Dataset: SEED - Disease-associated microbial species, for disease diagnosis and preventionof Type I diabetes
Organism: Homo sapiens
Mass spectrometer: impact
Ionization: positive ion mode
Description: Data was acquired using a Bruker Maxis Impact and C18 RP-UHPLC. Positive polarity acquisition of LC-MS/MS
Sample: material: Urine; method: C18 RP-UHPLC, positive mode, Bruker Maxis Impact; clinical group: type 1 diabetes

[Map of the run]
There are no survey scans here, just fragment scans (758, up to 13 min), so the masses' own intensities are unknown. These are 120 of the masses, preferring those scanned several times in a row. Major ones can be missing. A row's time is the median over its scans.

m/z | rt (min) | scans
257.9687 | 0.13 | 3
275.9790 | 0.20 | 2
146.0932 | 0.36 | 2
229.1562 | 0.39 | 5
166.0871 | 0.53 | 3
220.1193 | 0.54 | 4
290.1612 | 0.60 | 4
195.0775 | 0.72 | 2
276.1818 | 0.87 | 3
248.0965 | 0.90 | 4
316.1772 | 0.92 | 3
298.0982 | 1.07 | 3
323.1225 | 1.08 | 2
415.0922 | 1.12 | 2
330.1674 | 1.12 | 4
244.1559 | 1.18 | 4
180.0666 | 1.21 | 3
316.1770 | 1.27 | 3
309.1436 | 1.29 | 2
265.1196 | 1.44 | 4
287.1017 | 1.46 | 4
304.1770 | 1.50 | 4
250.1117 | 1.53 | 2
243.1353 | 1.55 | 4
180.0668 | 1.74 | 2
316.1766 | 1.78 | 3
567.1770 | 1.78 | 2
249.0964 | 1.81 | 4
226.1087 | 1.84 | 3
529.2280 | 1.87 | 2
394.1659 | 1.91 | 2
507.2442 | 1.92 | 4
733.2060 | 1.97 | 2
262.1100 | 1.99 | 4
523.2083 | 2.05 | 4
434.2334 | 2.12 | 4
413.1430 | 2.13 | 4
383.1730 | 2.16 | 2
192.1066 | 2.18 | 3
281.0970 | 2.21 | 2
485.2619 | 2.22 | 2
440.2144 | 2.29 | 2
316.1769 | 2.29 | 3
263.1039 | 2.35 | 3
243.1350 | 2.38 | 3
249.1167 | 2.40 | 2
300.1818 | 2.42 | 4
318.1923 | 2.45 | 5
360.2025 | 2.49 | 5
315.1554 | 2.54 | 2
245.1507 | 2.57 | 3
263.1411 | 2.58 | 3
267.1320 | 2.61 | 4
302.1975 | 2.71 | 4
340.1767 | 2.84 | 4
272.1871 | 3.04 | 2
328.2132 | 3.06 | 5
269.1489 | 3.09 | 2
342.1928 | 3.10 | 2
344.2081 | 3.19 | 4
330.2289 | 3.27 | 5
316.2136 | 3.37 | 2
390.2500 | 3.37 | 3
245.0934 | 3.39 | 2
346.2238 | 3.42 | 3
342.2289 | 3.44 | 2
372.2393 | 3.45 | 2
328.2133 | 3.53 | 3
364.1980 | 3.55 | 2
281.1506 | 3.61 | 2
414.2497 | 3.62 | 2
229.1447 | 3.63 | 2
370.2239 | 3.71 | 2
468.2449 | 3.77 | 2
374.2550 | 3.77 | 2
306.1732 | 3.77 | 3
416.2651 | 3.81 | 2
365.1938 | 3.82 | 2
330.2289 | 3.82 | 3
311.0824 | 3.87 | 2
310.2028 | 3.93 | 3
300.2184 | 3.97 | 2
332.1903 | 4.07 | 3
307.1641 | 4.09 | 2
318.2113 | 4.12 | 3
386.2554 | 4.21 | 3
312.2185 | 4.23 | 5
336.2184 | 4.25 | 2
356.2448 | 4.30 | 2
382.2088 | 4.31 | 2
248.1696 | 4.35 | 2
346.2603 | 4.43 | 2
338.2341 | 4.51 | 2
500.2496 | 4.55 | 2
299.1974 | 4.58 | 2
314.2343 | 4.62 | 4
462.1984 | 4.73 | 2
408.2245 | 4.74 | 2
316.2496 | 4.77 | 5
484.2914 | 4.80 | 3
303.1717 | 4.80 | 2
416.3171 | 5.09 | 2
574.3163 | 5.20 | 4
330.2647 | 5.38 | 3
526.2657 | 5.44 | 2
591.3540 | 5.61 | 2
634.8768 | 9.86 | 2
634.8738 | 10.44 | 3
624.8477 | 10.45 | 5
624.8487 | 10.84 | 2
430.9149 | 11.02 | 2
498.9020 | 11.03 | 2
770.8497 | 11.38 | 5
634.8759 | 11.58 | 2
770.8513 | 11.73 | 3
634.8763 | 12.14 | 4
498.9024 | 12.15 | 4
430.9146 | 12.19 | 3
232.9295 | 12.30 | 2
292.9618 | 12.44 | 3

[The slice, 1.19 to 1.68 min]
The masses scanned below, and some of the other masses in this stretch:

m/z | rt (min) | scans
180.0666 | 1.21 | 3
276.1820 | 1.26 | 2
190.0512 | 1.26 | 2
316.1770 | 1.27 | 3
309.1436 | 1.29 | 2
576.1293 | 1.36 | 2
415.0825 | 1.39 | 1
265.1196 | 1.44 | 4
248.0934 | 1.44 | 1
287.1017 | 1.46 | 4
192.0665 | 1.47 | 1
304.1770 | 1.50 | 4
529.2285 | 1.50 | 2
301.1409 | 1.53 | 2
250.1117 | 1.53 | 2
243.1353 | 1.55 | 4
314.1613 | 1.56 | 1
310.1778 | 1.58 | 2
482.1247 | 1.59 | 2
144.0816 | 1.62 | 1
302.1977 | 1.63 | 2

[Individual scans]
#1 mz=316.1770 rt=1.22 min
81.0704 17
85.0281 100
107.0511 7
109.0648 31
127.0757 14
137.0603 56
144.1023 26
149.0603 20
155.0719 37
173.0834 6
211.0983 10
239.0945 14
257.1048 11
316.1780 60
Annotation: CAR 8:2;O2, C15H25NO6, [M+H]+; acylcarnitine by its class-specific fragments.
Assigned peaks: 81.0704 C6H9+ | 85.0281 C4H5O2+ | 109.0648 C7H9O+ | 127.0757 C7H11O2+ | 137.0603 C8H9O2+ | 144.1023 C7H14NO2+ | 149.0603 C9H9O2+ | 211.0983 C11H15O4+ | 316.1780 C15H26NO6+ (precursor)

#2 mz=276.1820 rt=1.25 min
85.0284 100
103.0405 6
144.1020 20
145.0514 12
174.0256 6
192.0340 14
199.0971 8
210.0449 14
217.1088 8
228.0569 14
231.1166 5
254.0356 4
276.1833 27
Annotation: Lipid: CAR 6:0;O (C13H25NO5, [M+H]+).
Assigned peaks: 85.0284 C4H5O2+ | 144.1020 C7H14NO2+ | 199.0971 C10H15O4+ | 217.1088 C10H17O5+ (C3H9N lost) | 276.1833 C13H26NO5+ (precursor)

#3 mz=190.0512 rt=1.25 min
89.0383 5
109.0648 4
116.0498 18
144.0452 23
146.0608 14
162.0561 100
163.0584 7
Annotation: Tentative: Kynurenic acid (C10H7NO3, [M+H]+), O=C(O)c1cc(=O)c2ccccc2[nH]1, or a close isomer. Could also be 1-oxo-1,2-dihydroisoquinoline-3-carboxylic acid (O=C(O)c1cc2ccccc2c(=O)[nH]1). Belongs to Organoheterocyclic compounds / Quinolines and derivatives.
Assigned peaks: 89.0383 C7H5+ | 116.0498 C8H6N+ (C2H2O3 lost) | 144.0452 C9H6NO+ (CH2O2 lost) | 162.0561 C9H8NO2+ (CO lost)

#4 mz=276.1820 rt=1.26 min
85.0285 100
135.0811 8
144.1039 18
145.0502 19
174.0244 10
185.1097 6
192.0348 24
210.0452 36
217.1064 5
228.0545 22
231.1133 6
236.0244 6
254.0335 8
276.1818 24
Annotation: [M+H]+ of CAR 6:0;O, C13H25NO5 (rule-based lipid annotation).
Assigned peaks: 85.0285 C4H5O2+ | 135.0811 C9H11O+ | 145.0502 C6H9O4+ | 276.1818 C13H26NO5+ (precursor)

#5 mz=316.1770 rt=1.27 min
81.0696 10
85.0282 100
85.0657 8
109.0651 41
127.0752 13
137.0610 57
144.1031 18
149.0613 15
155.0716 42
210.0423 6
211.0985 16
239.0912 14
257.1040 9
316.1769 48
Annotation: Level 3: CAR 8:2;O2 | C15H25NO6 | [M+H]+. The places of the oxygens and of any double bond are not determined.
Assigned peaks: 81.0696 C6H9+ | 85.0282 C4H5O2+ | 85.0657 C5H9O+ | 109.0651 C7H9O+ | 127.0752 C7H11O2+ | 137.0610 C8H9O2+ | 144.1031 C7H14NO2+ | 155.0716 C8H11O3+ | 239.0912 C12H15O5+ | 257.1040 C12H17O6+ (C3H9N lost) | 316.1769 C15H26NO6+ (precursor)

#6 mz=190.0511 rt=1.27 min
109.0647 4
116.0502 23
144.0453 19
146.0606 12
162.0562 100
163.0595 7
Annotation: Formula C10H7NO3, ion [M+H]+. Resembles Kynurenic acid (O=C(O)c1cc(=O)c2ccccc2[nH]1) but not peak for peak; possibly an isomer. Ambiguous: 1-oxo-1,2-dihydroisoquinoline-3-carboxylic acid (O=C(O)c1cc2ccccc2c(=O)[nH]1) fits too. Belongs to Quinolines and derivatives.
Assigned peaks: 116.0502 C8H6N+ (C2H2O3 lost) | 144.0453 C9H6NO+ (CH2O2 lost) | 162.0562 C9H8NO2+ (CO lost)

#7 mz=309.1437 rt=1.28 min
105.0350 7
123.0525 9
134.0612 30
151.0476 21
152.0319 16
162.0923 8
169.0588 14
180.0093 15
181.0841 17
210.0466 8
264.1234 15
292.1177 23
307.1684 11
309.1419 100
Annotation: Tentative composition C13H22N2NaO5+. (p = 0.83). Class: Carboxylic acids and derivatives.
Assigned peaks: 123.0525 C4H8N2NaO+ | 134.0612 C8H8NO+ | 151.0476 C5H8N2NaO2+ | 152.0319 C5H7NNaO3+ | 162.0923 C10H12NO+ | 169.0588 C5H10N2NaO3+ | 181.0841 C8H14NaO3+ | 292.1177 C13H19NNaO5+ (NH3 lost) | 309.1419 C13H22N2NaO5+ (precursor)

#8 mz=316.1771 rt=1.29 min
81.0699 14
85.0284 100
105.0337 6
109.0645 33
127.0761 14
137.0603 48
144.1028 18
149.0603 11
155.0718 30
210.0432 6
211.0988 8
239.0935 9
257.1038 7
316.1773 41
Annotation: Fragments are those of a acylcarnitine. Mass fits CAR 8:2;O2, C15H25NO6, as [M+H]+. Only the carbons, unsaturation and extra oxygens of the chain are known.
Assigned peaks: 81.0699 C6H9+ | 85.0284 C4H5O2+ | 105.0337 C7H5O+ | 109.0645 C7H9O+ | 127.0761 C7H11O2+ | 137.0603 C8H9O2+ | 144.1028 C7H14NO2+ | 149.0603 C9H9O2+ | 239.0935 C12H15O5+ | 257.1038 C12H17O6+ (C3H9N lost) | 316.1773 C15H26NO6+ (precursor)

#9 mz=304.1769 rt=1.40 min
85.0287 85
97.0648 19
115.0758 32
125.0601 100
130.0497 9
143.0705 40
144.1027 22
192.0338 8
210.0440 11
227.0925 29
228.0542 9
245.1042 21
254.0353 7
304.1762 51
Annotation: [M+H]+ of CAR 7:1;O2, C14H25NO6 (rule-based lipid annotation).
Assigned peaks: 85.0287 C4H5O2+ | 97.0648 C6H9O+ | 115.0758 C6H11O2+ | 125.0601 C7H9O2+ | 130.0497 C5H8NO3+ | 143.0705 C7H11O3+ | 144.1027 C7H14NO2+ | 227.0925 C11H15O5+ | 304.1762 C14H26NO6+ (precursor)

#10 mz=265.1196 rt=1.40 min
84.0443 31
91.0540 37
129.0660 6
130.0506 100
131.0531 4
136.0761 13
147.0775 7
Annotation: [M+H]+ of Phenylacetylglutamine (C13H16N2O4); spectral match. C(C(=O)NC(CCC(N)=O)C(=O)O)c1ccccc1. Belongs to Carboxylic acids and derivatives.
Assigned peaks: 84.0443 C4H6NO+ | 91.0540 C7H7+ benzyl/tropylium | 129.0660 C5H9N2O2+ | 130.0506 C5H8NO3+ (piece *C(CCC(N)=O)C(=O)O) | 136.0761 C8H10NO+ (piece *NC(=O)Cc1ccccc1) | 147.0775 C5H11N2O3+ (piece *NC(CCC(N)=O)C(=O)O)

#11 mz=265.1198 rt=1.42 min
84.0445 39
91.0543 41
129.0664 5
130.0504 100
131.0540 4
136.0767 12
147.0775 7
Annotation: [M+H]+, C13H16N2O4, c1(CC(=O)NC(CCC(N)=O)C(=O)O)ccccc1, Phenylacetylglutamine [level 2]. Compound class: Organic acids and derivatives / Carboxylic acids and derivatives.
Assigned peaks: 84.0445 C4H6NO+ | 91.0543 C7H7+ benzyl/tropylium | 129.0664 C5H9N2O2+ | 130.0504 C5H8NO3+ (piece *C(CCC(N)=O)C(=O)O) | 136.0767 C8H10NO+ (piece *NC(=O)Cc1ccccc1) | 147.0775 C5H11N2O3+ (piece *NC(CCC(N)=O)C(=O)O)

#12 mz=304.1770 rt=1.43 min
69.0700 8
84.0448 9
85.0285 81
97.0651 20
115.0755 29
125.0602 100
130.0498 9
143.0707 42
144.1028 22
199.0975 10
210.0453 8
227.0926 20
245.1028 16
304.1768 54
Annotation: Fragments are those of a acylcarnitine. Mass fits CAR 7:1;O2, C14H25NO6, as [M+H]+. The places of the oxygens and of any double bond are not determined.
Assigned peaks: 69.0700 C5H9+ | 84.0448 C4H6NO+ | 85.0285 C4H5O2+ | 97.0651 C6H9O+ | 115.0755 C6H11O2+ | 125.0602 C7H9O2+ | 130.0498 C5H8NO3+ | 143.0707 C7H11O3+ | 144.1028 C7H14NO2+ | 199.0975 C10H15O4+ | 227.0926 C11H15O5+ | 245.1028 C11H17O6+ (C3H9N lost) | 304.1768 C14H26NO6+ (precursor)

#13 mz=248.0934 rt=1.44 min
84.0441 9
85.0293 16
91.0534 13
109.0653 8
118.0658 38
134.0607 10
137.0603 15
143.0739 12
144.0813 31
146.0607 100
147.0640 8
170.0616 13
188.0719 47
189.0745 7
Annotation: C13H14NO4+; most likely C13H13NO4 as [M+H]+. No structure assigned. (p = 0.80).
Assigned peaks: 84.0441 C4H6NO+ | 85.0293 C4H5O2+ | 109.0653 C7H9O+ | 118.0658 C8H8N+ | 134.0607 C8H8NO+ | 137.0603 C8H9O2+ | 143.0739 C10H9N+• | 144.0813 C10H10N+ | 146.0607 C9H8NO+ | 170.0616 C11H8NO+ (C2H6O3 lost) | 188.0719 C11H10NO2+ (C2H4O2 lost)

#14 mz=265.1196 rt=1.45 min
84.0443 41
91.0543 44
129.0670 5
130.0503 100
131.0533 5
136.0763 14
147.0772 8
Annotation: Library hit: Phenylacetylglutamine; C13H16N2O4; [M+H]+; c1ccccc1CC(=O)NC(CCC(N)=O)C(=O)O. Class: Carboxylic acids and derivatives.
Assigned peaks: 84.0443 C4H6NO+ | 91.0543 C7H7+ benzyl/tropylium | 129.0670 C5H9N2O2+ | 130.0503 C5H8NO3+ (piece *C(CCC(N)=O)C(=O)O) | 136.0763 C8H10NO+ (piece *NC(=O)Cc1ccccc1) | 147.0772 C5H11N2O3+ (piece *NC(CCC(N)=O)C(=O)O)

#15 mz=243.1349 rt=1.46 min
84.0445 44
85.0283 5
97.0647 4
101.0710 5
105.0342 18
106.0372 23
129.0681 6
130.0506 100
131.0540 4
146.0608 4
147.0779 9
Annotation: C11H19N2O4+; most likely C11H18N2O4 as [M+H]+. No structure assigned. (p = 0.94). Class: Carboxylic acids and derivatives.
Structure candidates for C11H18N2O4 [M+H]+, most likely first: 5-amino-2-(hex-2-enoylamino)-5-oxopentanoic acid, CCCC=CC(=O)NC(CCC(N)=O)C(=O)O (in silico), p=19% | other, p=81%
Assigned peaks: 84.0445 C4H6NO+ | 85.0283 C4H5O2+ | 97.0647 C6H9O+ | 101.0710 C4H9N2O+ | 105.0342 C7H5O+ | 130.0506 C5H8NO3+ | 146.0608 C9H8NO+

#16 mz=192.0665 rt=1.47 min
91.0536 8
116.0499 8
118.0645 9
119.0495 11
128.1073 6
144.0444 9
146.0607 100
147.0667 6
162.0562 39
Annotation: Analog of 1-oxo-1,2-dihydroisoquinoline-3-carboxylic acid (O=C(O)c1cc2ccccc2c(=O)[nH]1); mass difference +2.0157, +H2. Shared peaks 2, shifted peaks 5. That gives C10H9NO3 ([M+H]+). The scaffold is a hypothesis.
Assigned peaks: 91.0536 C7H7+ | 116.0499 C8H6N+ (C2H4O3 lost) | 119.0495 C8H7O+ (C2H3NO2 lost) | 144.0444 C9H6NO+ (CH4O2 lost) | 146.0607 C9H8NO+ (CH2O2 lost) | 162.0562 C9H8NO2+ (CH2O lost)

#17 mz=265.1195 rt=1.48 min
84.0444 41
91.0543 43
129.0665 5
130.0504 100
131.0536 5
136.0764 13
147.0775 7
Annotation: Phenylacetylglutamine, C13H16N2O4, [M+H]+, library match (level 2). SMILES NC(=O)CCC(NC(=O)Cc1ccccc1)C(=O)O.
Assigned peaks: 84.0444 C4H6NO+ | 91.0543 C7H7+ benzyl/tropylium | 129.0665 C5H9N2O2+ | 130.0504 C5H8NO3+ (piece *C(CCC(N)=O)C(=O)O) | 136.0764 C8H10NO+ (piece *NC(=O)Cc1ccccc1) | 147.0775 C5H11N2O3+ (piece *NC(CCC(N)=O)C(=O)O)

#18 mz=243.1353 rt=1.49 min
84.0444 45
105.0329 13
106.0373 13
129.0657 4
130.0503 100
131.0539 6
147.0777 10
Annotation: C11H19N2O4+; most likely C11H18N2O4 as [M+H]+. No structure assigned. (p = 0.97). Class: Carboxylic acids and derivatives.
Structure candidates for C11H18N2O4 [M+H]+, most likely first: 5-amino-2-(hex-2-enoylamino)-5-oxopentanoic acid, CCCC=CC(=O)NC(CCC(N)=O)C(=O)O (in silico), p=19% | other, p=81%
Assigned peaks: 84.0444 C4H6NO+ | 105.0329 C7H5O+ | 129.0657 C5H9N2O2+ | 130.0503 C5H8NO3+ | 147.0777 C5H11N2O3+ (C6H8O lost)

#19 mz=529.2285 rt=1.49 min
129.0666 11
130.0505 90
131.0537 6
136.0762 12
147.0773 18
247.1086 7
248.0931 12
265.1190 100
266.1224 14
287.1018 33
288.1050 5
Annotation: Tentative composition C26H33N4O8+. (p = 0.80).
Assigned peaks: 129.0666 C5H9N2O2+ | 130.0505 C5H8NO3+ | 136.0762 C8H10NO+ | 147.0773 C5H11N2O3+ | 247.1086 C13H15N2O3+ | 248.0931 C13H14NO4+ | 265.1190 C13H17N2O4+ | 287.1018 C12H17NO7+•

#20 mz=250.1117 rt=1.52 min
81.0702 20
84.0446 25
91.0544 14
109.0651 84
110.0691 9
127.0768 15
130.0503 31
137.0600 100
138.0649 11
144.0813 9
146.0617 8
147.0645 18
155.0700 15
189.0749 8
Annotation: Tentative composition C10H20NO4S+. (p = 0.74).
Assigned peaks: 81.0702 C6H9+ | 91.0544 C7H7+ | 109.0651 C7H9O+ | 137.0600 C8H9O2+ | 155.0700 C8H11O3+

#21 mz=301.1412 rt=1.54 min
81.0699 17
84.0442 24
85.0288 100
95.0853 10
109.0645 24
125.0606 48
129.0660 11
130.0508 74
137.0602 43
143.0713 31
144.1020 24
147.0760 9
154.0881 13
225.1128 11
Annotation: C13H21N2O6+; most likely C13H20N2O6 as [M+H]+. No structure assigned. (p = 0.93).
Assigned peaks: 81.0699 C6H9+ | 84.0442 C4H6NO+ | 85.0288 C4H5O2+ | 95.0853 C7H11+ | 109.0645 C7H9O+ | 125.0606 C7H9O2+ | 129.0660 C5H9N2O2+ | 130.0508 C5H8NO3+ | 137.0602 C8H9O2+ | 143.0713 C7H11O3+ | 144.1020 C7H14NO2+ | 147.0760 C5H11N2O3+ | 225.1128 C12H17O4+ (CH4N2O2 lost)

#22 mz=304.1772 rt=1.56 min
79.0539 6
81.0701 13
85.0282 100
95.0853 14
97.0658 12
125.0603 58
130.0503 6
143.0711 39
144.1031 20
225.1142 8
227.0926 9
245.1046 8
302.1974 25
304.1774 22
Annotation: Lipid: CAR 7:1;O2 (C14H25NO6, [M+H]+).
Assigned peaks: 79.0539 C6H7+ | 81.0701 C6H9+ | 85.0282 C4H5O2+ | 95.0853 C7H11+ | 97.0658 C6H9O+ | 125.0603 C7H9O2+ | 130.0503 C5H8NO3+ | 143.0711 C7H11O3+ | 144.1031 C7H14NO2+ | 227.0926 C11H15O5+ | 304.1774 C14H26NO6+ (precursor)

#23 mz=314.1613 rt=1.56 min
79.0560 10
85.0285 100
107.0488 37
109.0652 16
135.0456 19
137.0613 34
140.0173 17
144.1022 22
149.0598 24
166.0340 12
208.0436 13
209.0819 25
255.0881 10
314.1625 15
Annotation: C15H24NO6+; most likely C15H23NO6 as [M+H]+. No structure assigned. (p = 0.80).
Assigned peaks: 85.0285 C4H5O2+ | 107.0488 C7H7O+ | 109.0652 C7H9O+ | 144.1022 C7H14NO2+ | 149.0598 C9H9O2+ | 209.0819 C11H13O4+ | 255.0881 C12H15O6+ (C3H9N lost) | 314.1625 C15H24NO6+ (precursor)

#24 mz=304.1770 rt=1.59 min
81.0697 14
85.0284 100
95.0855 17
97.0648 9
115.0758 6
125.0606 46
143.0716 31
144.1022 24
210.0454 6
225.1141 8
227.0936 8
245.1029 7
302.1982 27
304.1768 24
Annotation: acylcarnitine; CAR 7:1;O2; C14H25NO6; [M+H]+.
Assigned peaks: 81.0697 C6H9+ | 85.0284 C4H5O2+ | 95.0855 C7H11+ | 97.0648 C6H9O+ | 115.0758 C6H11O2+ | 125.0606 C7H9O2+ | 143.0716 C7H11O3+ | 144.1022 C7H14NO2+ | 225.1141 C12H17O4+ | 245.1029 C11H17O6+ (C3H9N lost) | 304.1768 C14H26NO6+ (precursor)

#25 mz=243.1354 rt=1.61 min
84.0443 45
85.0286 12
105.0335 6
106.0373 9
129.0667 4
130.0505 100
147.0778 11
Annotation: Composition C11H19N2O4+; not identified further. (p = 1.00). Class: Carboxylic acids and derivatives.
Assigned peaks: 84.0443 C4H6NO+ | 85.0286 C4H5O2+ | 105.0335 C7H5O+ | 129.0667 C5H9N2O2+ | 130.0505 C5H8NO3+ | 147.0778 C5H11N2O3+ (C6H8O lost)

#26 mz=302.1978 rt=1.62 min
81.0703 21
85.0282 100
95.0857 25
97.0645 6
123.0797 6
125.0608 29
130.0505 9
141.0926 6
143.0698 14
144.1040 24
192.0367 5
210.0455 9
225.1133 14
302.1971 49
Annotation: Composition C15H28NO5+; not identified further. (p = 1.00). Class: Fatty Acyls.
Assigned peaks: 81.0703 C6H9+ | 85.0282 C4H5O2+ | 95.0857 C7H11+ | 97.0645 C6H9O+ | 125.0608 C7H9O2+ | 130.0505 C5H8NO3+ | 143.0698 C7H11O3+ | 225.1133 C12H17O4+ | 302.1971 C15H28NO5+ (precursor)

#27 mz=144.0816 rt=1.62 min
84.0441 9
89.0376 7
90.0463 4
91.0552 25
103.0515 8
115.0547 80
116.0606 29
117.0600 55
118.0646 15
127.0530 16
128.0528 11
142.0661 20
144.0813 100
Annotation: Tentative composition C10H10N+. May be an in-source fragment.

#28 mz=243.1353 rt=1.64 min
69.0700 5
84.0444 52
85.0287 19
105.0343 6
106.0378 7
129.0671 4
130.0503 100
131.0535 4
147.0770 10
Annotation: Composition C11H19N2O4+; not identified further. (p = 1.00). Class: Carboxylic acids and derivatives.
Assigned peaks: 69.0700 C5H9+ | 84.0444 C4H6NO+ | 85.0287 C4H5O2+ | 105.0343 C7H5O+ | 129.0671 C5H9N2O2+ | 130.0503 C5H8NO3+ | 147.0770 C5H11N2O3+ (C6H8O lost)

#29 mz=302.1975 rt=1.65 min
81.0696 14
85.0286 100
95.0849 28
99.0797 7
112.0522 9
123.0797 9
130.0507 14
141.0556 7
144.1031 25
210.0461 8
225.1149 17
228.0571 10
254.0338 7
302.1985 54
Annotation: Lipid: CAR 8:1;O (C15H27NO5, [M+H]+).
Assigned peaks: 81.0696 C6H9+ | 85.0286 C4H5O2+ | 95.0849 C7H11+ | 130.0507 C5H8NO3+ | 141.0556 C7H9O3+ | 144.1031 C7H14NO2+ | 302.1985 C15H28NO5+ (precursor)

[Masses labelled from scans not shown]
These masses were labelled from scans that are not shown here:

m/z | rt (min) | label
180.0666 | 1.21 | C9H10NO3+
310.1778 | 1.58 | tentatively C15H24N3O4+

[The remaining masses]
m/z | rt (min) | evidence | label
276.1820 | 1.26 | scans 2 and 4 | CAR 6:0;O, C13H25NO5 [M+H]+
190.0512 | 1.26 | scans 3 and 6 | tentatively Kynurenic acid or an isomer, C10H7NO3 [M+H]+
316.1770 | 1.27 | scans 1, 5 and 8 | CAR 8:2;O2, C15H25NO6 [M+H]+
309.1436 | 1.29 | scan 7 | tentatively C13H22N2NaO5+
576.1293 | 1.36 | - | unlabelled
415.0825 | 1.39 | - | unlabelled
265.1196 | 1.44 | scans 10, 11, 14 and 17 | putatively Phenylacetylglutamine, C13H16N2O4 [M+H]+
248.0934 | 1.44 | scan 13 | probably C13H13NO4 [M+H]+
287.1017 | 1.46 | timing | probably [M+Na]+ of the molecule that gives 265.1196 (putatively Phenylacetylglutamine)
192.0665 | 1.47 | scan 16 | probably C10H9NO3 [M+H]+
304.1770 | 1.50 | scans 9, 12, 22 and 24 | CAR 7:1;O2, C14H25NO6 [M+H]+
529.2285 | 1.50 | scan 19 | tentatively C26H33N4O8+
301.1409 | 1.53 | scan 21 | probably C13H20N2O6 [M+H]+
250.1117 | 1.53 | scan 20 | tentatively C10H20NO4S+
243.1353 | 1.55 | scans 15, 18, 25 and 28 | probably C11H18N2O4 [M+H]+
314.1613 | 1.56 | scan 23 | probably C15H23NO6 [M+H]+
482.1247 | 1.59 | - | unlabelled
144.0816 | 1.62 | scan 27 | tentatively C10H10N+
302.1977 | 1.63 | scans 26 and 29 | CAR 8:1;O, C15H27NO5 [M+H]+

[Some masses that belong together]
- At 1.44 min, 2 masses probably come from one molecule, putatively Phenylacetylglutamine (C13H16N2O4): 265.1196 [M+H]+ and 287.1017 [M+Na]+.